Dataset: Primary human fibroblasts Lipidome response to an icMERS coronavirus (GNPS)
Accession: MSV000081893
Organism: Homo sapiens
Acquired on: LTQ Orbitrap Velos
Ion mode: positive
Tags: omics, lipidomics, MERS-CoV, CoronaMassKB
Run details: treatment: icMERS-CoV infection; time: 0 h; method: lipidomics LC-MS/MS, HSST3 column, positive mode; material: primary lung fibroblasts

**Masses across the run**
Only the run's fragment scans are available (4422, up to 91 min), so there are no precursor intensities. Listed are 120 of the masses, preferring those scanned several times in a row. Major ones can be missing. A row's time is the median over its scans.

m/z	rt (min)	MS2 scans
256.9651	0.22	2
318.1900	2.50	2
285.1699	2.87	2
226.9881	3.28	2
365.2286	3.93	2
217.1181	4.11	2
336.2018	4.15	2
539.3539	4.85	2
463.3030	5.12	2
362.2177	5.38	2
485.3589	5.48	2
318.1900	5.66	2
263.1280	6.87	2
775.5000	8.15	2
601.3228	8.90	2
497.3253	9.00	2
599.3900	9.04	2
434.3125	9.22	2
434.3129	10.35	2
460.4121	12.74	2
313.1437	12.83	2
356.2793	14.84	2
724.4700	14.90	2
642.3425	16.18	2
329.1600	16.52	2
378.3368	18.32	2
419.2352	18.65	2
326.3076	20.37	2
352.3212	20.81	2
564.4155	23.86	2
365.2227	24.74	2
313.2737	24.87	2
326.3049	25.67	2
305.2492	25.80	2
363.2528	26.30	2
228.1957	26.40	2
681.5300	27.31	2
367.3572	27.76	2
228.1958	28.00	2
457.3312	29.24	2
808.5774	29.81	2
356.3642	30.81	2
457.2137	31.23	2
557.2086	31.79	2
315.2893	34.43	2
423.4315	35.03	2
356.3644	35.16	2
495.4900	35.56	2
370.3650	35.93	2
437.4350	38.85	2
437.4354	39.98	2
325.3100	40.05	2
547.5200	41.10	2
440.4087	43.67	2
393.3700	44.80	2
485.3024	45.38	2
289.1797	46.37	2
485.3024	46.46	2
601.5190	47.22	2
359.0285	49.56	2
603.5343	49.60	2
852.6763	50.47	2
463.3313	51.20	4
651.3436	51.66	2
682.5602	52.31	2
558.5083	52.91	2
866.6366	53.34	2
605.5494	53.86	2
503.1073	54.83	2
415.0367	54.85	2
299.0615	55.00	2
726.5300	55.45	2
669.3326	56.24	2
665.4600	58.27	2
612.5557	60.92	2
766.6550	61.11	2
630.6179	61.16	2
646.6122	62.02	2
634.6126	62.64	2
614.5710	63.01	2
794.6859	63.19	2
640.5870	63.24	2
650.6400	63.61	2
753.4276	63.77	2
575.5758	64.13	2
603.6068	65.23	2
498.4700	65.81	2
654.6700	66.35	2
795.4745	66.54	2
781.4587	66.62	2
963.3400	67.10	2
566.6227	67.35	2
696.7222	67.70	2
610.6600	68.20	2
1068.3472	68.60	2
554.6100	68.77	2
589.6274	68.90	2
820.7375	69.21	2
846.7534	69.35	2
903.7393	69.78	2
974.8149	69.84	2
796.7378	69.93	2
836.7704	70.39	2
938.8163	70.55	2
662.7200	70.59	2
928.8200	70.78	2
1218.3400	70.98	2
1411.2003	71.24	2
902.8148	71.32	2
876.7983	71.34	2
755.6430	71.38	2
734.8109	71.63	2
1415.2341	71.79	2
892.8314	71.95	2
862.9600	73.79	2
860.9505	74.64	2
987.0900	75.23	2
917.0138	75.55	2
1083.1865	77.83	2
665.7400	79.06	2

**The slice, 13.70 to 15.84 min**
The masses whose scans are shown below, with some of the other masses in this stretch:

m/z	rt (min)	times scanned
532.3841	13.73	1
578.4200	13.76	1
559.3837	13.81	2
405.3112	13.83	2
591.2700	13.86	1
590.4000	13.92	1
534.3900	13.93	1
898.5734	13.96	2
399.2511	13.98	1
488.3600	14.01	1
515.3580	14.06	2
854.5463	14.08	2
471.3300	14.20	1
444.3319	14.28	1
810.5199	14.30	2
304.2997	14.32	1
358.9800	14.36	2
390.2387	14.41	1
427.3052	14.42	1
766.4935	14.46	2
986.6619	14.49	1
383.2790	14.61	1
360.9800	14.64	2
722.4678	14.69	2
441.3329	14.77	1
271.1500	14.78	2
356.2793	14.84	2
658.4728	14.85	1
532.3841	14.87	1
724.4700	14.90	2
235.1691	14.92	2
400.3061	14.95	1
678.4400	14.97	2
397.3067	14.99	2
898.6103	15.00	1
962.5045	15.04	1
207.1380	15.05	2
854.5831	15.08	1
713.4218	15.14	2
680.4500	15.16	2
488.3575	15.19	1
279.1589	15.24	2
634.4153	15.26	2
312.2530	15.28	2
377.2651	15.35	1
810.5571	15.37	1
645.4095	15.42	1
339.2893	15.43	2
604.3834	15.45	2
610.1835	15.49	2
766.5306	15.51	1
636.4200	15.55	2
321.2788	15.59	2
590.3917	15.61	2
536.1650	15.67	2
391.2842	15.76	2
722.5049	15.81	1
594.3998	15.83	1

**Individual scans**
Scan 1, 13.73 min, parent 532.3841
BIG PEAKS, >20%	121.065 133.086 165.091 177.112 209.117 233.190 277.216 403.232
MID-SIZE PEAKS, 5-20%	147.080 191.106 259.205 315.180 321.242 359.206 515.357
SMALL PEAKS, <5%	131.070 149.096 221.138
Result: [M+NH4]+ of C28H50O8; a weak lead is CC(C)(C)CC(C)(C)c1ccc(OCCOCCOCCOCCOCCOCCOCCO)cc1 or something close to it. Class: Benzene and substituted derivatives.
Peaks: 515.357 = C28H51O8+ (loss of NH3); 403.232 = C20H35O8+; 359.206 = C18H31O7+; 315.180 = C16H27O6+; 277.216 = C18H29O2+; 259.205 = C18H27O+; 233.190 = C16H25O+; 209.117 = C12H17O3+; 191.106 = C12H15O2+; 165.091 = C10H13O2+; 147.080 = C10H11O+; 121.065 = C8H9O+
Chance of each structure for C28H50O8 [M+NH4]+: CC(C)(C)CC(C)(C)c1ccc(OCCOCCOCCOCCOCCOCCOCCO)cc1, p=0.43; something else, p=0.57

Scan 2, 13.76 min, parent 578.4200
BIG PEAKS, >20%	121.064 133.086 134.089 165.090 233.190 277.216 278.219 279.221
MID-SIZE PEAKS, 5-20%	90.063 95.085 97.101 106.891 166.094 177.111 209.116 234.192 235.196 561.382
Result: By mass alone: 97.101 C7H13+, 95.085 C7H11+.

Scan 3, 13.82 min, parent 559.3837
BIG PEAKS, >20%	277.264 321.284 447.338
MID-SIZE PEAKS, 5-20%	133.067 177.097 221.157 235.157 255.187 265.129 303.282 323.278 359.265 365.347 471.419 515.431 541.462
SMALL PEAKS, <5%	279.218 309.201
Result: Composition C30H55O9+; not identified further. This scan alone may not settle the call. Some main peaks are unassigned, so the spectrum may be mixed.

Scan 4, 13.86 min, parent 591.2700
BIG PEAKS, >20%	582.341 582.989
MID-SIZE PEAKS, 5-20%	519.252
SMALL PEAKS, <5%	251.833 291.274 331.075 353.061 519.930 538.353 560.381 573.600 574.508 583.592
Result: Ion formula probably C36H40NaO6+. Another ion of the same compound would help confirm this. Some main peaks are unassigned, so the spectrum may be mixed.

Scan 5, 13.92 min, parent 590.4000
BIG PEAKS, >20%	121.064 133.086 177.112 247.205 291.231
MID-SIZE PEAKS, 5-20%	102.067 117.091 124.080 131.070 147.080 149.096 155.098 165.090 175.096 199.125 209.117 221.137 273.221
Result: Ranked ion formulas (unconfirmed): C29H56N3O9+ 0.23.

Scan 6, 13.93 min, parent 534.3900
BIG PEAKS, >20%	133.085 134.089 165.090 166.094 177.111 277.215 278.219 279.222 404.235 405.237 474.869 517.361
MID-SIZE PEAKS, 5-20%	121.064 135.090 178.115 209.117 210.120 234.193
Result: Ranked ion formulas (unconfirmed): C30H52N3O5+ 0.65. Under C30H52N3O5+: fragment formulas: 517.361 C30H49N2O5+, 405.237 C22H33N2O5+, 277.215 C18H29O2+, 209.117 C12H17O3+, 165.090 C10H13O2+, 121.064 C8H9O+. Mass differences fit NH3 to 517.361.

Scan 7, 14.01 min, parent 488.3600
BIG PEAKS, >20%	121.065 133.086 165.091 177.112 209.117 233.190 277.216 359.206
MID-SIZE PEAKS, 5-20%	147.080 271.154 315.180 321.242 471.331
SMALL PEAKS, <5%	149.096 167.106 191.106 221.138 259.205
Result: [M+NH4]+ of C26H46O7; a weak lead is CC(C)(C)CC(C)(C)c1ccc(OCCOCCOCCOCCOCCOCCO)cc1 or something close to it. Class: Benzene and substituted derivatives.
Peaks: 471.331 = C26H47O7+ (loss of NH3); 359.206 = C18H31O7+; 315.180 = C16H27O6+; 271.154 = C14H23O5+; 233.190 = C16H25O+; 209.117 = C12H17O3+; 191.106 = C12H15O2+; 165.091 = C10H13O2+; 147.080 = C10H11O+; 121.065 = C8H9O+
Chance of each structure for C26H46O7 [M+NH4]+: CC(C)(C)CC(C)(C)c1ccc(OCCOCCOCCOCCOCCOCCO)cc1, p=0.42; something else, p=0.58

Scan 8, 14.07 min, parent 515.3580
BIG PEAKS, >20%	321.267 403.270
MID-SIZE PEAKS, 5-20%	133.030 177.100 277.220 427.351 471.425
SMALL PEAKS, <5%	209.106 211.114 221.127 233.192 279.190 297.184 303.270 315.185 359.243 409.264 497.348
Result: [M+H]+ of C28H50O8; best candidate, uncertain: CC(C)(C)CC(C)(C)c1ccc(OCCOCCOCCOCCOCCOCCOCCO)cc1. Class: Benzene and substituted derivatives. This scan alone may not settle the call.
Peaks: 403.270 = C21H39O7+
Chance of each structure for C28H50O8 [M+H]+: CC(C)(C)CC(C)(C)c1ccc(OCCOCCOCCOCCOCCOCCOCCO)cc1, p=0.61; CCCCCCCCc1ccc(OCCOCCOCCOCCOCCOCCOCCO)cc1, p=0.03; something else, p=0.36

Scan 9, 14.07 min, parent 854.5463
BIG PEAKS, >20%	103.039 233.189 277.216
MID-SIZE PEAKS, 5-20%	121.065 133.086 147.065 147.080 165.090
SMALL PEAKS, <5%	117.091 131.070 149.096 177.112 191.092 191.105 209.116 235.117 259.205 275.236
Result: [M+NH4]+ of C42H76O16; a weak lead is CCCCCCCCc1ccc(OCCOCCOCCOCCOCCOCCOCCOCCOCCOCCOCCOCCOCCOCC(=O)O)cc1 or something close to it.
Peaks: 277.216 = C18H29O2+; 233.189 = C16H25O+; 165.090 = C10H13O2+; 147.080 = C10H11O+; 147.065 = C6H11O4+; 133.086 = C6H13O3+; 121.065 = C8H9O+; 103.039 = C4H7O3+

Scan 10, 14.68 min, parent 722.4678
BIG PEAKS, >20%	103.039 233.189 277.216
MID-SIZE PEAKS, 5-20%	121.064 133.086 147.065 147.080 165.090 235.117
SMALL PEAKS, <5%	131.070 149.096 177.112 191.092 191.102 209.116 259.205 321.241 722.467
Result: [M+NH4]+ of C36H64O13; a weak lead is CCCCCCCCc1ccc(OCCOCCOCCOCCOCCOCCOCCOCCOCCOCCOCC(=O)O)cc1 or something close to it.
Peaks: 722.467 = C36H68NO13+ (precursor); 277.216 = C18H29O2+; 235.117 = C10H19O6+; 233.189 = C16H25O+; 165.090 = C10H13O2+; 147.080 = C10H11O+; 147.065 = C6H11O4+; 133.086 = C6H13O3+; 121.064 = C8H9O+; 103.039 = C4H7O3+

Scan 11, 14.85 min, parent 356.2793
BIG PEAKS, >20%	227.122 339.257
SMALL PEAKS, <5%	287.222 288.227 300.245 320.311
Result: Ion formula probably C20H38NO4+. Some main peaks are unassigned, so the spectrum may be mixed.

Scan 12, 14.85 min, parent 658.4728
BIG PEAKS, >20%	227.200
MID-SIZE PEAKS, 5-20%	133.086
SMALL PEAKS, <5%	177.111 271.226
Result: [M+NH4]+ of C32H64O12; a weak lead is CCCCCCCCCCCC(=O)OCCOCCOCCOCCOCCOCCOCCOCCOCCOCCO or something close to it.
Peaks: 227.200 = C14H27O2+; 133.086 = C6H13O3+
Chance of each structure for C32H64O12 [M+NH4]+: CCCCCCCCCCCC(=O)OCCOCCOCCOCCOCCOCCOCCOCCOCCOCCO, p=0.43; something else, p=0.57

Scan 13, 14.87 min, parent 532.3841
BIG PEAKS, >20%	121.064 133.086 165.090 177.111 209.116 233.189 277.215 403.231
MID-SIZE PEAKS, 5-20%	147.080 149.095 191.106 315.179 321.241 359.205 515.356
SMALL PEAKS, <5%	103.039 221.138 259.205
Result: [M+NH4]+ of C28H50O8; a weak lead is CC(C)(C)CC(C)(C)c1ccc(OCCOCCOCCOCCOCCOCCOCCO)cc1 or something close to it. Class: Benzene and substituted derivatives.
Peaks: 515.356 = C28H51O8+ (loss of NH3); 403.231 = C20H35O8+; 359.205 = C18H31O7+; 315.179 = C16H27O6+; 277.215 = C18H29O2+; 259.205 = C18H27O+; 233.189 = C16H25O+; 209.116 = C12H17O3+; 191.106 = C12H15O2+; 165.090 = C10H13O2+; 149.095 = C10H13O+; 147.080 = C10H11O+; 121.064 = C8H9O+; 103.039 = C4H7O3+
Chance of each structure for C28H50O8 [M+NH4]+: CC(C)(C)CC(C)(C)c1ccc(OCCOCCOCCOCCOCCOCCOCCO)cc1, p=0.43; something else, p=0.57

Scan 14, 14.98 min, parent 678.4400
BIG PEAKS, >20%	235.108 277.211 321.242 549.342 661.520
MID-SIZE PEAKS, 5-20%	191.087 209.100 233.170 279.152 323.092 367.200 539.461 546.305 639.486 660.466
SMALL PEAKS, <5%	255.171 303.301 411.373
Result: Composition C34H64NO12+; not identified further. This scan alone may not settle the call. Some main peaks are unassigned, so the spectrum may be mixed.

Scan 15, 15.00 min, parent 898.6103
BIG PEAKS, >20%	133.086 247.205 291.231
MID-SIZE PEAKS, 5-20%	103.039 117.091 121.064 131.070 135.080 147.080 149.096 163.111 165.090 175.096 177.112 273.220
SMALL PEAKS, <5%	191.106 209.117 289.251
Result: [M+NH4]+ of C45H84O16; a weak lead is CCCCCCCCCc1ccc(OCCOCCOCCOCCOCCOCCOCCOCCOCCOCCOCCOCCOCCOCCOCCO)cc1 or something close to it.
Peaks: 291.231 = C19H31O2+; 289.251 = C20H33O+; 273.220 = C19H29O+; 247.205 = C17H27O+; 209.117 = C12H17O3+; 191.106 = C12H15O2+; 177.112 = C8H17O4+; 175.096 = C8H15O4+; 165.090 = C10H13O2+; 163.111 = C11H15O+; 149.096 = C10H13O+; 147.080 = C10H11O+; 135.080 = C9H11O+; 133.086 = C6H13O3+; 131.070 = C6H11O3+; 121.064 = C8H9O+; 117.091 = C6H13O2+; 103.039 = C4H7O3+
Chance of each structure for C45H84O16 [M+NH4]+: CCCCCCCCCc1ccc(OCCOCCOCCOCCOCCOCCOCCOCCOCCOCCOCCOCCOCCOCCOCCO)cc1, p=0.16; CCCCCC(C)(CC)c1ccc(OCCOCCOCCOCCOCCOCCOCCOCCOCCOCCOCCOCCOCCOCCOCCO)cc1, p=0.04; something else, p=0.80

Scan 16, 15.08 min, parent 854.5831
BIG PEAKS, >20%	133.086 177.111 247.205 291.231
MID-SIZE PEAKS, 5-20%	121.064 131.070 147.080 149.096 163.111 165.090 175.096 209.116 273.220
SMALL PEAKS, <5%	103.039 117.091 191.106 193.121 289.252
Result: [M+NH4]+ of C43H80O15; a weak lead is CCCCCCCCCc1ccc(OCCOCCOCCOCCOCCOCCOCCOCCOCCOCCOCCOCCOCCOCCO)cc1 or something close to it. Class: Phenol ethers.
Peaks: 291.231 = C19H31O2+; 289.252 = C20H33O+; 273.220 = C19H29O+; 247.205 = C17H27O+; 209.116 = C12H17O3+; 193.121 = C12H17O2+; 191.106 = C12H15O2+; 177.111 = C8H17O4+; 175.096 = C8H15O4+; 165.090 = C10H13O2+; 163.111 = C11H15O+; 149.096 = C10H13O+; 147.080 = C10H11O+; 133.086 = C6H13O3+; 131.070 = C6H11O3+; 121.064 = C8H9O+
Chance of each structure for C43H80O15 [M+NH4]+: CCCCCCCCCc1ccc(OCCOCCOCCOCCOCCOCCOCCOCCOCCOCCOCCOCCOCCOCCO)cc1, p=0.15; CCC(C)CCC(CC)c1ccc(OCCOCCOCCOCCOCCOCCOCCOCCOCCOCCOCCOCCOCCOCCO)cc1, p=0.04; CCCCCCC(C)(C)c1ccc(OCCOCCOCCOCCOCCOCCOCCOCCOCCOCCOCCOCCOCCOCCO)cc1, p=0.03; something else, p=0.78

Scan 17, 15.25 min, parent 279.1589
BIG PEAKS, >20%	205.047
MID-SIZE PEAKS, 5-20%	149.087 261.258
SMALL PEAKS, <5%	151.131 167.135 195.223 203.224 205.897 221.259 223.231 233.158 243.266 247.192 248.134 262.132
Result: Composition C16H23O4+; not identified further. This scan alone may not settle the call. Some main peaks are unassigned, so the spectrum may be mixed.

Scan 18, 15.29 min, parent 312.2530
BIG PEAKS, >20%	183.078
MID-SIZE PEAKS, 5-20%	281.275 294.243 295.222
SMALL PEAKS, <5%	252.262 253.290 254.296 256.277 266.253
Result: Ion formula probably C18H34NO3+. Some main peaks are unassigned, so the spectrum may be mixed.

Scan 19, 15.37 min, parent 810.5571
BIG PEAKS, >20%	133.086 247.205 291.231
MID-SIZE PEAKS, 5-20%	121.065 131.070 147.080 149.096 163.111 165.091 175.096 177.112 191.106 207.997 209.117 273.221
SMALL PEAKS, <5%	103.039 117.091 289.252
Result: [M+NH4]+ of C41H76O14; a weak lead is CCCCCCCCCc1ccc(OCCOCCOCCOCCOCCOCCOCCOCCOCCOCCOCCOCCOCCO)cc1 or something close to it. Class: Phenol ethers.
Peaks: 291.231 = C19H31O2+; 273.221 = C19H29O+; 247.205 = C17H27O+; 209.117 = C12H17O3+; 191.106 = C12H15O2+; 177.112 = C8H17O4+; 175.096 = C8H15O4+; 165.091 = C10H13O2+; 163.111 = C11H15O+; 149.096 = C10H13O+; 147.080 = C10H11O+; 133.086 = C6H13O3+; 131.070 = C6H11O3+; 121.065 = C8H9O+; 117.091 = C6H13O2+; 103.039 = C4H7O3+
Chance of each structure for C41H76O14 [M+NH4]+: CCCCCCCCCc1ccc(OCCOCCOCCOCCOCCOCCOCCOCCOCCOCCOCCOCCOCCO)cc1, p=0.28; CCC(C)CCC(CC)c1ccc(OCCOCCOCCOCCOCCOCCOCCOCCOCCOCCOCCOCCOCCO)cc1, p=0.06; CCCCCCC(C)(C)c1ccc(OCCOCCOCCOCCOCCOCCOCCOCCOCCOCCOCCOCCOCCO)cc1, p=0.05; CCCCCC(C)(CC)c1ccc(OCCOCCOCCOCCOCCOCCOCCOCCOCCOCCOCCOCCOCCO)cc1, p=0.04; something else, p=0.57

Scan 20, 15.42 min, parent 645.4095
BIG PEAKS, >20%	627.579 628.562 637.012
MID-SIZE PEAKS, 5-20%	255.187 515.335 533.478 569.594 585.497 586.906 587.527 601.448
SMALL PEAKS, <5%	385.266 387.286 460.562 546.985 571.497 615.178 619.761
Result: Composition C36H57N2O8+; not identified further. Another ion of the same compound would help confirm this. Some main peaks are unassigned, so the spectrum may be mixed.

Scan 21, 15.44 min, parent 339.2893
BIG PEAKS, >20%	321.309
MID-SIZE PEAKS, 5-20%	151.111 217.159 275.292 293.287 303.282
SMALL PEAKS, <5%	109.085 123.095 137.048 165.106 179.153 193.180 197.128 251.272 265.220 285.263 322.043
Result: Composition C21H39O3+; not identified further. This scan alone may not settle the call. Some main peaks are unassigned, so the spectrum may be mixed.

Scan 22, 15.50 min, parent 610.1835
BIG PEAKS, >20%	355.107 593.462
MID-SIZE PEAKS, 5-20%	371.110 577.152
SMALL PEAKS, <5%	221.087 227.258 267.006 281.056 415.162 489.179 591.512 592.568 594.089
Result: Likely siloxane background ion. This scan alone may not settle the call.

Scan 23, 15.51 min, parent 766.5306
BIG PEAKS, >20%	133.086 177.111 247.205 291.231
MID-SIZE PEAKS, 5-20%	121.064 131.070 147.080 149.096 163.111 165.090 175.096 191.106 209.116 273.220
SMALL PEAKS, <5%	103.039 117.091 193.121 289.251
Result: [M+NH4]+ of C39H72O13; a weak lead is CCCCCCCCCc1ccc(OCCOCCOCCOCCOCCOCCOCCOCCOCCOCCOCCOCCO)cc1 or something close to it. Class: Phenol ethers.
Peaks: 291.231 = C19H31O2+; 289.251 = C20H33O+; 273.220 = C19H29O+; 247.205 = C17H27O+; 209.116 = C12H17O3+; 193.121 = C12H17O2+; 191.106 = C12H15O2+; 177.111 = C8H17O4+; 175.096 = C8H15O4+; 165.090 = C10H13O2+; 163.111 = C11H15O+; 149.096 = C10H13O+; 147.080 = C10H11O+; 133.086 = C6H13O3+; 131.070 = C6H11O3+; 121.064 = C8H9O+; 103.039 = C4H7O3+
Chance of each structure for C39H72O13 [M+NH4]+: CCCCCCCCCc1ccc(OCCOCCOCCOCCOCCOCCOCCOCCOCCOCCOCCOCCO)cc1, p=0.25; CCC(C)CCC(CC)c1ccc(OCCOCCOCCOCCOCCOCCOCCOCCOCCOCCOCCOCCO)cc1, p=0.04; CCCCCCC(C)(C)c1ccc(OCCOCCOCCOCCOCCOCCOCCOCCOCCOCCOCCOCCO)cc1, p=0.03; something else, p=0.68

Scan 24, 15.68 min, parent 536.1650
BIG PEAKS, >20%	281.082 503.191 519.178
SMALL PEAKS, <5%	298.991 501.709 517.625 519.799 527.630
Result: Likely siloxane background ion. This scan alone may not settle the call.

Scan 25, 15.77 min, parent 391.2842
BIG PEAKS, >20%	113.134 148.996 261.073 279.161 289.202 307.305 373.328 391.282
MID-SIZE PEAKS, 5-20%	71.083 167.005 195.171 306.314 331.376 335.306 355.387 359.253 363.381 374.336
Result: C24H39O4+; most likely C24H38O4 as [M+H]+. No structure assigned. Some main peaks are unassigned, so the spectrum may be mixed.

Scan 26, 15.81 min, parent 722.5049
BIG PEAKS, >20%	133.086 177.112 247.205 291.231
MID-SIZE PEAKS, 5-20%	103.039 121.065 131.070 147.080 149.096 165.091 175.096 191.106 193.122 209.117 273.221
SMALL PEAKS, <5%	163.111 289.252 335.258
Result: [M+NH4]+ of C37H68O12; a weak lead is CCCCCCCCCc1ccc(OCCOCCOCCOCCOCCOCCOCCOCCOCCOCCOCCO)cc1 or something close to it. Class: Phenol ethers.
Peaks: 291.231 = C19H31O2+; 273.221 = C19H29O+; 247.205 = C17H27O+; 209.117 = C12H17O3+; 193.122 = C12H17O2+; 191.106 = C12H15O2+; 177.112 = C8H17O4+; 175.096 = C8H15O4+; 165.091 = C10H13O2+; 163.111 = C11H15O+; 149.096 = C10H13O+; 147.080 = C10H11O+; 133.086 = C6H13O3+; 131.070 = C6H11O3+; 121.065 = C8H9O+; 103.039 = C4H7O3+
Chance of each structure for C37H68O12 [M+NH4]+: CCCCCCCCCc1ccc(OCCOCCOCCOCCOCCOCCOCCOCCOCCOCCOCCO)cc1, p=0.28; CCCCCCC(C)(C)c1ccc(OCCOCCOCCOCCOCCOCCOCCOCCOCCOCCOCCO)cc1, p=0.05; CCC(C)CCC(CC)c1ccc(OCCOCCOCCOCCOCCOCCOCCOCCOCCOCCOCCO)cc1, p=0.05; CCCCCC(C)(CC)c1ccc(OCCOCCOCCOCCOCCOCCOCCOCCOCCOCCOCCO)cc1, p=0.04; something else, p=0.58

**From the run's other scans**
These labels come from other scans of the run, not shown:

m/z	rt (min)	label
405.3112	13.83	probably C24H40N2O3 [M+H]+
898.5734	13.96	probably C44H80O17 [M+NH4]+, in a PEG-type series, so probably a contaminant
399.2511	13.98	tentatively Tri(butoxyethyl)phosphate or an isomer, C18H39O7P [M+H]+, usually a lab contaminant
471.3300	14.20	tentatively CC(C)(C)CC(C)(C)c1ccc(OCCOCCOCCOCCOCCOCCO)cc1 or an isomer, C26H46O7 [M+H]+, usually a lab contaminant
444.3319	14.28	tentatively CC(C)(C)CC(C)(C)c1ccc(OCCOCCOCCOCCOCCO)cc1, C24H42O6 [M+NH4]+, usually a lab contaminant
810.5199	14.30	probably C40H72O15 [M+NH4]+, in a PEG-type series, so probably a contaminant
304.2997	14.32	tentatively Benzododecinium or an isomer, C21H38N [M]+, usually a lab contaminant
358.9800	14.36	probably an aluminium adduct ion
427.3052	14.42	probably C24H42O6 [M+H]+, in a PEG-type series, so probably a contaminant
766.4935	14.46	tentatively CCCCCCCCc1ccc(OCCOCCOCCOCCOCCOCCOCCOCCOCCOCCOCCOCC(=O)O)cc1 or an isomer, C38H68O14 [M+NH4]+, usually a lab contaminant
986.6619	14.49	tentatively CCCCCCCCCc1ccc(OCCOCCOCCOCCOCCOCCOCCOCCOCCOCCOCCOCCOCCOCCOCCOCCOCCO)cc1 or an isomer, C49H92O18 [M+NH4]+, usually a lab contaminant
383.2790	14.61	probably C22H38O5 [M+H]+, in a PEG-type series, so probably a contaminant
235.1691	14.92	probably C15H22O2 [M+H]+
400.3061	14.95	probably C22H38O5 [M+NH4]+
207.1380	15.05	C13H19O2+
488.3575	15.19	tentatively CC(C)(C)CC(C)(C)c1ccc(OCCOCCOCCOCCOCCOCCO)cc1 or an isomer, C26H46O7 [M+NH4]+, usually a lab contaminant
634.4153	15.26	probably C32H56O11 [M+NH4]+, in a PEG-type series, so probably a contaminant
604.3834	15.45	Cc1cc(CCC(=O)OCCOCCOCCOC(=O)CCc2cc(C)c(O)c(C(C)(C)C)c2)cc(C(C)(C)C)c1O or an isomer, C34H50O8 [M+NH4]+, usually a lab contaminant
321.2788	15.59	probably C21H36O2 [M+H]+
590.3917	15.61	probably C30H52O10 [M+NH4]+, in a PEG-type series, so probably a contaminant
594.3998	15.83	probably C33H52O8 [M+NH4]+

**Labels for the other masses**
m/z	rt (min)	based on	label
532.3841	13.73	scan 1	tentatively CC(C)(C)CC(C)(C)c1ccc(OCCOCCOCCOCCOCCOCCOCCO)cc1 or an isomer, C28H50O8 [M+NH4]+, usually a lab contaminant
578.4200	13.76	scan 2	unknown
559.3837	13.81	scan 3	probably C30H55O9+ (the spectrum may be mixed), in a PEG-type series, so probably a contaminant
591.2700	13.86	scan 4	tentatively C36H40NaO6+ (the spectrum may be mixed)
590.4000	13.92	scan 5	unknown
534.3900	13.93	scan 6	unknown
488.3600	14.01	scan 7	tentatively CC(C)(C)CC(C)(C)c1ccc(OCCOCCOCCOCCOCCOCCO)cc1 or an isomer, C26H46O7 [M+NH4]+, usually a lab contaminant
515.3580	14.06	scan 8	tentatively CC(C)(C)CC(C)(C)c1ccc(OCCOCCOCCOCCOCCOCCOCCO)cc1, C28H50O8 [M+H]+, usually a lab contaminant
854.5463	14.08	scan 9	tentatively CCCCCCCCc1ccc(OCCOCCOCCOCCOCCOCCOCCOCCOCCOCCOCCOCCOCCOCC(=O)O)cc1 or an isomer, C42H76O16 [M+NH4]+, usually a lab contaminant
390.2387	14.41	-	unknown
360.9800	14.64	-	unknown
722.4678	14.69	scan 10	tentatively CCCCCCCCc1ccc(OCCOCCOCCOCCOCCOCCOCCOCCOCCOCCOCC(=O)O)cc1 or an isomer, C36H64O13 [M+NH4]+, usually a lab contaminant
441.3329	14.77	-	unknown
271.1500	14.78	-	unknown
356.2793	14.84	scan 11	tentatively C20H38NO4+ (the spectrum may be mixed)
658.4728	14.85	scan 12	tentatively CCCCCCCCCCCC(=O)OCCOCCOCCOCCOCCOCCOCCOCCOCCOCCO or an isomer, C32H64O12 [M+NH4]+, usually a lab contaminant
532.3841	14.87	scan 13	tentatively CC(C)(C)CC(C)(C)c1ccc(OCCOCCOCCOCCOCCOCCOCCO)cc1 or an isomer, C28H50O8 [M+NH4]+, usually a lab contaminant
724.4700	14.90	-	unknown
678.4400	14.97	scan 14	probably C34H64NO12+ (the spectrum may be mixed), in a PEG-type series, so probably a contaminant
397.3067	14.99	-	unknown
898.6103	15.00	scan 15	tentatively CCCCCCCCCc1ccc(OCCOCCOCCOCCOCCOCCOCCOCCOCCOCCOCCOCCOCCOCCOCCO)cc1 or an isomer, C45H84O16 [M+NH4]+, usually a lab contaminant
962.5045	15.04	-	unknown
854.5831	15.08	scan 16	tentatively CCCCCCCCCc1ccc(OCCOCCOCCOCCOCCOCCOCCOCCOCCOCCOCCOCCOCCOCCO)cc1 or an isomer, C43H80O15 [M+NH4]+, usually a lab contaminant
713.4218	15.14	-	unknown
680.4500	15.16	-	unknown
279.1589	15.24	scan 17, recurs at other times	probably C16H23O4+ (the spectrum may be mixed) (perhaps background, or a peak's tail)
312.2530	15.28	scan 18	tentatively C18H34NO3+ (the spectrum may be mixed)
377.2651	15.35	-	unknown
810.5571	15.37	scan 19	tentatively CCCCCCCCCc1ccc(OCCOCCOCCOCCOCCOCCOCCOCCOCCOCCOCCOCCOCCO)cc1 or an isomer, C41H76O14 [M+NH4]+, usually a lab contaminant
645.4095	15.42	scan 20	probably C36H57N2O8+ (the spectrum may be mixed)
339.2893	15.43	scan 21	probably C21H39O3+ (the spectrum may be mixed)
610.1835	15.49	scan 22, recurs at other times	probably a siloxane background ion (perhaps background, or a peak's tail)
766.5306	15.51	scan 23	tentatively CCCCCCCCCc1ccc(OCCOCCOCCOCCOCCOCCOCCOCCOCCOCCOCCOCCO)cc1 or an isomer, C39H72O13 [M+NH4]+, usually a lab contaminant
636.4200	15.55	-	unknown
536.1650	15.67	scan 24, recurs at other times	probably a siloxane background ion (perhaps background, or a peak's tail)
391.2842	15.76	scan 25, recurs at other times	probably C24H38O4 [M+H]+ (the spectrum may be mixed) (perhaps background, or a peak's tail)
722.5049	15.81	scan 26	tentatively CCCCCCCCCc1ccc(OCCOCCOCCOCCOCCOCCOCCOCCOCCOCCOCCO)cc1 or an isomer, C37H68O12 [M+NH4]+, usually a lab contaminant